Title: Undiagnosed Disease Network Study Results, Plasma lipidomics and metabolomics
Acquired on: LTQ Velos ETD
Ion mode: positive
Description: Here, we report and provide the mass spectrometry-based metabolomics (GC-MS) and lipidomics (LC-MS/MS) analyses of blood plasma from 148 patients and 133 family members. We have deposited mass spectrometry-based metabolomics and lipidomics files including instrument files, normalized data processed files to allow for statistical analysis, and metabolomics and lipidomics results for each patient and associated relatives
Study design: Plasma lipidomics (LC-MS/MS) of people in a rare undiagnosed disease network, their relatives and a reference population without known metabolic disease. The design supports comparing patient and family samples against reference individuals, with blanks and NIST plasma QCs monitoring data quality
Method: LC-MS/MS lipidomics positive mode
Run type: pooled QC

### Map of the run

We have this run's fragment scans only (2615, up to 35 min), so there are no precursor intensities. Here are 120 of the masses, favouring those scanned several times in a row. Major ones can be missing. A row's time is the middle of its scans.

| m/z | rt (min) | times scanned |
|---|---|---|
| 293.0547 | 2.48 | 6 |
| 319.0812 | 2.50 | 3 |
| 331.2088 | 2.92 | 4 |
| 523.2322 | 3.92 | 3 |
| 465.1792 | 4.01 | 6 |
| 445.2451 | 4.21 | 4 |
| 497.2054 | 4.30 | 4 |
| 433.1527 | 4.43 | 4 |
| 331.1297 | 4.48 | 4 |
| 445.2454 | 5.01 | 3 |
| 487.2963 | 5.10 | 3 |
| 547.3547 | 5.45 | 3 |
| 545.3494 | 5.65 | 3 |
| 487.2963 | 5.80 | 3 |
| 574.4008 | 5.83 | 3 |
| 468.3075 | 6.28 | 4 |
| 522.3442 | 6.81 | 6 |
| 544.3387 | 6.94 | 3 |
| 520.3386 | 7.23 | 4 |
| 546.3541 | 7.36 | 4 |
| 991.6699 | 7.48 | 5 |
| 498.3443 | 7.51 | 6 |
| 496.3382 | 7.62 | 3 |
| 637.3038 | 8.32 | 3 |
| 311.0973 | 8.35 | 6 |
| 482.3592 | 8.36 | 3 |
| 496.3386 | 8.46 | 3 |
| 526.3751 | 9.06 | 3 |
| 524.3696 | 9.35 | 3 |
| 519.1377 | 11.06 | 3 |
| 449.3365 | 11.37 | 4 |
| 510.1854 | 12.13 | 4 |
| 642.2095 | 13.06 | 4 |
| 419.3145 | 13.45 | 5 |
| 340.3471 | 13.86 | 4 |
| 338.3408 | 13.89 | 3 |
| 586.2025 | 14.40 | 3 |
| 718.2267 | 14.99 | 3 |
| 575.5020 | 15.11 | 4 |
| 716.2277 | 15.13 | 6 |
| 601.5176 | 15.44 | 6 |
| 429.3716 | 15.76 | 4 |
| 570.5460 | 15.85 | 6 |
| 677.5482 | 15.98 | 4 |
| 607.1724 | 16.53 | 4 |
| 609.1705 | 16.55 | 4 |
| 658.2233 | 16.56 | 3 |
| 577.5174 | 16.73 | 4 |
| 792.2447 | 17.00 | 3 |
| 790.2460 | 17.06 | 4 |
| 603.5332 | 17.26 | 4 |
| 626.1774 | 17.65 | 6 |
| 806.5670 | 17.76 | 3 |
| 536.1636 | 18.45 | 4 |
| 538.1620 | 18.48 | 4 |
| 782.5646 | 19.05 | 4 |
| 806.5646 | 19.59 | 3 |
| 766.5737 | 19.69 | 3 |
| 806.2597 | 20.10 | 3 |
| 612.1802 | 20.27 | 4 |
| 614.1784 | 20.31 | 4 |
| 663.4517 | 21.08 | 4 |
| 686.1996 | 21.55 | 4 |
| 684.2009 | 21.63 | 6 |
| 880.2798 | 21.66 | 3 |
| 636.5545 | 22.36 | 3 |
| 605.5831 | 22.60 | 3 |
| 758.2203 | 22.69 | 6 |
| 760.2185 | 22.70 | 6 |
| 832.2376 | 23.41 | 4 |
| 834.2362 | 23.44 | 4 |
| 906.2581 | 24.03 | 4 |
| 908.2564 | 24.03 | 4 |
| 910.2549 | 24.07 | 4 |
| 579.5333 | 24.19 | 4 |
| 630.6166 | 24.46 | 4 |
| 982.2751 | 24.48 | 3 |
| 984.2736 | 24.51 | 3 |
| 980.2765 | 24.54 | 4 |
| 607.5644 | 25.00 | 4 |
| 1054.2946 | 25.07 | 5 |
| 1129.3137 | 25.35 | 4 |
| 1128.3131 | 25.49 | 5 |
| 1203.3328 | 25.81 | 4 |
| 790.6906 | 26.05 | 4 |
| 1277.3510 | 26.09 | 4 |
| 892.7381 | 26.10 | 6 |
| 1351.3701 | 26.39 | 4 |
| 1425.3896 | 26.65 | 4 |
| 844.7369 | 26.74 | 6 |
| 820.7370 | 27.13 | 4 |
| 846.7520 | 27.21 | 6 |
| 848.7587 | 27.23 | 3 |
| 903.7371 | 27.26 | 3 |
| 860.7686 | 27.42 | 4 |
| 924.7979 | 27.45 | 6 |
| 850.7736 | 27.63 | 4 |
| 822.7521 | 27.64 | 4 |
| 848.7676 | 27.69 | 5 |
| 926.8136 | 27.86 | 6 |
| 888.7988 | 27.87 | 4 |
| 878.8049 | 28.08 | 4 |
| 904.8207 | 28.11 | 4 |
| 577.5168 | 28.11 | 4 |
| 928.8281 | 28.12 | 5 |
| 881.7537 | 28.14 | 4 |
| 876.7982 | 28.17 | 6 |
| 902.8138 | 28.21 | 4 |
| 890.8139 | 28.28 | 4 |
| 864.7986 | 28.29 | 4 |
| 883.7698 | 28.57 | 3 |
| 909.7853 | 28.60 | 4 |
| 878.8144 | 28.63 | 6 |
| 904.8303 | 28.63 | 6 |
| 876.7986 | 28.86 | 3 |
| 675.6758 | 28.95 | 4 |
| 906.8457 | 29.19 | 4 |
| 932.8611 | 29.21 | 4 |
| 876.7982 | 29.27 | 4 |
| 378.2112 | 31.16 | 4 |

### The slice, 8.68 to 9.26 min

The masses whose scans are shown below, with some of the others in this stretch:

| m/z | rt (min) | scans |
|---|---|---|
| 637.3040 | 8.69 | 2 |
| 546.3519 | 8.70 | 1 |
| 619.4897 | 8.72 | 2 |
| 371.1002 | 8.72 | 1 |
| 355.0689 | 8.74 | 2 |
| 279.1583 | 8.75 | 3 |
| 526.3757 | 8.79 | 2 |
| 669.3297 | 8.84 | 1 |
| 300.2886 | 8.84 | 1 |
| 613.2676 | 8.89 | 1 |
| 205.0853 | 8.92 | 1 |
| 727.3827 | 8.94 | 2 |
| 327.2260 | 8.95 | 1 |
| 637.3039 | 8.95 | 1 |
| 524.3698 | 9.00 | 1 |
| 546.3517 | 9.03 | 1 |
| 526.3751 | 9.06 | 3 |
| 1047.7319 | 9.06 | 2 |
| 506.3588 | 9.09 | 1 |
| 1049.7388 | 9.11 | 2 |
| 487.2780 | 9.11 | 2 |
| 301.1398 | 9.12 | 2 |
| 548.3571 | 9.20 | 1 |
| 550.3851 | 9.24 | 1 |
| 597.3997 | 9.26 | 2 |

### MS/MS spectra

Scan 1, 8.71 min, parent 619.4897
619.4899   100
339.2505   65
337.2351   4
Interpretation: Best ion formula, uncertain: C36H68NaO6+. This scan alone may not settle the call. Confidence 0.82.
Peaks: m/z 619.4899 C36H68NaO6+ precursor; m/z 339.2505 C18H36NaO4+; m/z 337.2351 C18H34NaO4+

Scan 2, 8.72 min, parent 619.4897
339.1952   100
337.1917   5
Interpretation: Best ion formula, uncertain: C36H68NaO6+. This scan alone may not settle the call.

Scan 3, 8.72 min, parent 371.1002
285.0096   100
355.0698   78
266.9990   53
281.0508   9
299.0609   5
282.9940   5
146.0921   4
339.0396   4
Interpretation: Reads as siloxane background ion. This scan alone may not settle the call. Confidence 0.93.

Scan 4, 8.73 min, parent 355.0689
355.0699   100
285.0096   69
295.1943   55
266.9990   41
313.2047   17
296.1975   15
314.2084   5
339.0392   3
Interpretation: Reads as siloxane background ion. Confidence 0.95.

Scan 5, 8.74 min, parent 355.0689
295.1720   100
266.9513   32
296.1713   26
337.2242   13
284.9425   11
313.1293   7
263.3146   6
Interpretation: Reads as siloxane background ion. This scan alone may not settle the call. Confidence 0.93.

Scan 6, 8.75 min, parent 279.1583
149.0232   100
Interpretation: [M+H]+ of C16H22O4; a weak lead is Dibutyl phthalate, CCCCOC(=O)c1ccccc1C(=O)OCCCC or something close to it. Confidence 0.52. Class: Benzene and substituted derivatives.
Peaks: m/z 149.0232 C8H5O3+

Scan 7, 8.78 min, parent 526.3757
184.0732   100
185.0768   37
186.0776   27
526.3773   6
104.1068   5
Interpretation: Best ion formula, uncertain: C26H55NO7P+. The selected precursor is its M+2 isotope peak. Confidence 0.90.

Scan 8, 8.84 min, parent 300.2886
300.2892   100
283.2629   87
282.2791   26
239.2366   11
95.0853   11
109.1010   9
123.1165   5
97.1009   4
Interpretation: Likely Palmitoylethanolamide, CCCCCCCCCCCCCCCC(=O)NCCO or a close isomer (C18H37NO2, [M+H]+). Confidence 0.75.
Peaks: m/z 300.2892 C18H38NO2+ precursor; m/z 283.2629 C18H35O2+; m/z 282.2791 C18H36NO+; m/z 239.2366 C16H31O+; m/z 123.1165 C9H15+; m/z 109.1010 C8H13+; m/z 97.1009 C7H13+; m/z 95.0853 C7H11+

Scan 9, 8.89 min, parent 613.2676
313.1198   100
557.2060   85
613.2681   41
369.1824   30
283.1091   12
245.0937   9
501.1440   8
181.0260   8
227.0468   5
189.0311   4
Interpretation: Precursor loses C4H8 to 557.2060. Candidate ion formulas, none certain: C30H47O9P2+, score 0.26. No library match.

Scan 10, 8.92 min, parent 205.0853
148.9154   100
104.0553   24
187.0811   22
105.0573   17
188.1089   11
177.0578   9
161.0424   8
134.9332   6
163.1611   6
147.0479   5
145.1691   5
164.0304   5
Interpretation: Best ion formula, uncertain: C12H13O3+. This scan alone may not settle the call. Much of the strong signal is not assigned to this ion.

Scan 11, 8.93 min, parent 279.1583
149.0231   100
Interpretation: [M+H]+ of C16H22O4; a weak lead is Dibutyl phthalate, CCCCOC(=O)c1ccccc1C(=O)OCCCC or something close to it. Confidence 0.52. Class: Benzene and substituted derivatives.
Peaks: m/z 149.0231 C8H5O3+

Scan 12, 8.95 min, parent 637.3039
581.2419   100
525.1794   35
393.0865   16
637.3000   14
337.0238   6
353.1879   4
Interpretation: Precursor loses C4H8 to 581.2419. Candidate ion formulas, none certain: C33H51O8P2+, score 0.30. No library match.

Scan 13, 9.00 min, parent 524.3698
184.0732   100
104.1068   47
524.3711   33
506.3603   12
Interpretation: Fragments are those of a lysophosphatidylcholine. Mass fits LPC 18:0, C26H54NO7P, as [M+H]+. Branching and the place of the chain on the backbone are not determined.
Peaks: m/z 524.3711 C26H55NO7P+ precursor; m/z 506.3603 C26H53NO6P+; m/z 184.0732 C5H15NO4P+; m/z 104.1068 C5H14NO+

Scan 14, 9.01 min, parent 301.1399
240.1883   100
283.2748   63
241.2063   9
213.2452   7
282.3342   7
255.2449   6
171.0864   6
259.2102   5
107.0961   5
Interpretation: Best ion formula, uncertain: C16H22NaO4+. This scan alone may not settle the call.

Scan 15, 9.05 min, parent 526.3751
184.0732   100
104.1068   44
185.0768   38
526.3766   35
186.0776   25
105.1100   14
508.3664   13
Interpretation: Best ion formula, uncertain: C26H55NO7P+. The selected precursor is its M+2 isotope peak. Confidence 0.81.

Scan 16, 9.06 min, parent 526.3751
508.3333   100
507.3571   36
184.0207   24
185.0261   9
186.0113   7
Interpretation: Best ion formula, uncertain: C26H55NO7P+. The selected precursor is its M+2 isotope peak.

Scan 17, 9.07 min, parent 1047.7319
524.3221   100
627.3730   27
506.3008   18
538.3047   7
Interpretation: Appears at about the same time as scan 13, and the two masses fit one molecule, C26H54NO7P, as [M+H]+ there and [2M+H]+ here. The ion is then C52H109N2O14P2+.

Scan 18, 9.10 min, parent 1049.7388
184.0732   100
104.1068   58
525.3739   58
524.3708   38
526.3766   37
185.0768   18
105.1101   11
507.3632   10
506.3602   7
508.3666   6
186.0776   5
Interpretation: Best ion formula, uncertain: C52H109N2O14P2+. The selected precursor is its M+2 isotope peak. Confidence 0.75.

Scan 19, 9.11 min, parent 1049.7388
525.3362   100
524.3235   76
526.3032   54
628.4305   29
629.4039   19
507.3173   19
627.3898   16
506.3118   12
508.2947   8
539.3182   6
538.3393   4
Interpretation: Best ion formula, uncertain: C52H109N2O14P2+. The selected precursor is its M+2 isotope peak.

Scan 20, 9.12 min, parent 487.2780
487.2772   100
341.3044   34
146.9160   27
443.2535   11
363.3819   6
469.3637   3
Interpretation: Ion C23H45NaO7P+, likely [M+Na]+ of C23H45O7P; structure open. This scan alone may not settle the call. Confidence 0.84.
Structure candidates for C23H45O7P [M+Na]+, most likely first: CCCCCCCCCCCCCCCCCC(=O)OCC(O)COP1(=O)OCCO1 (in silico) (0.15); other (0.85)
Peaks: m/z 487.2772 C23H45NaO7P+ precursor; m/z 341.3044 C21H41O3+

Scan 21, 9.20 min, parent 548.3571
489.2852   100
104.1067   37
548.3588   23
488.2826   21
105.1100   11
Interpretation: Best ion formula, uncertain: C26H54NNaO7P+. The selected precursor is its M+2 isotope peak.

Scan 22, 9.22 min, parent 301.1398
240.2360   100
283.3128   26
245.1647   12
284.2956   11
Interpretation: Ion formula C16H22NaO4+; adduct and structure open. This ion alone may not settle the call.

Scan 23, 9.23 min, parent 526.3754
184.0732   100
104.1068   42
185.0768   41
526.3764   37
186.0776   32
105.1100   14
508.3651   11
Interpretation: Best ion formula, uncertain: C26H55NO7P+. The selected precursor is its M+2 isotope peak. Confidence 0.79.

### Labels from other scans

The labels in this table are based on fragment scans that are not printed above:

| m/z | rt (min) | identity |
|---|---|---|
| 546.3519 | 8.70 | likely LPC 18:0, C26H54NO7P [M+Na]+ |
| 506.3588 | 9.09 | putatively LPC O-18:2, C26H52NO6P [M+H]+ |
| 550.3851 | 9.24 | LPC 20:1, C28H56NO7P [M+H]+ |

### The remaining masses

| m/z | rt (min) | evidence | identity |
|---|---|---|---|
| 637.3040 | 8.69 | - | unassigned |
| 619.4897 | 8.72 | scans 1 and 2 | tentatively C36H68NaO6+ |
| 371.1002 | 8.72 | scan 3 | probably a siloxane background ion |
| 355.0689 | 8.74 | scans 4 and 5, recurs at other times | probably a siloxane background ion (perhaps background, or a peak's tail) |
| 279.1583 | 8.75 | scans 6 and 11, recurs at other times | tentatively Dibutyl phthalate or an isomer, C16H22O4 [M+H]+, usually a lab contaminant (perhaps background, or a peak's tail) |
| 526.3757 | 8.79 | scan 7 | perhaps an isotope peak of C26H55NO7P+ |
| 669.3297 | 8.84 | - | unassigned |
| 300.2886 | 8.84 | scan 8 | likely Palmitoylethanolamide or an isomer, C18H37NO2 [M+H]+ |
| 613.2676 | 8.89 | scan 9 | unassigned |
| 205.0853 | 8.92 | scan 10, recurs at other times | tentatively C12H13O3+ (the spectrum may be mixed) (perhaps background, or a peak's tail) |
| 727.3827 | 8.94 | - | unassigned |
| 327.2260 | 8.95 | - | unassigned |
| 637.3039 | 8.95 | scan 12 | unassigned |
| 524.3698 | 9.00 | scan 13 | LPC 18:0, C26H54NO7P [M+H]+ |
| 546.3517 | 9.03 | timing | probably [M+Na]+ of the molecule that gives 524.3698 (LPC 18:0) |
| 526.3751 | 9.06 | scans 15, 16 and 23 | perhaps an isotope peak of C26H55NO7P+ |
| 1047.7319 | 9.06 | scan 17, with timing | probably [2M+H]+ of the molecule that gives 524.3698 (LPC 18:0) |
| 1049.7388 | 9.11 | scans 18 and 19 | perhaps an isotope peak of C52H109N2O14P2+ |
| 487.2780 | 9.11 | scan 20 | probably C23H45O7P [M+Na]+ |
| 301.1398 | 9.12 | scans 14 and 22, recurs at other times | tentatively C16H22NaO4+ (perhaps background, or a peak's tail) |
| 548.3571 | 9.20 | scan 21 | perhaps an isotope peak of C26H54NNaO7P+ |
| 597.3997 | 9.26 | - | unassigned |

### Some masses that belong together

- At 9.00 min, 3 masses probably come from one molecule, LPC 18:0 (C26H54NO7P): 524.3698 [M+H]+, 546.3517 [M+Na]+ and 1047.7319 [2M+H]+.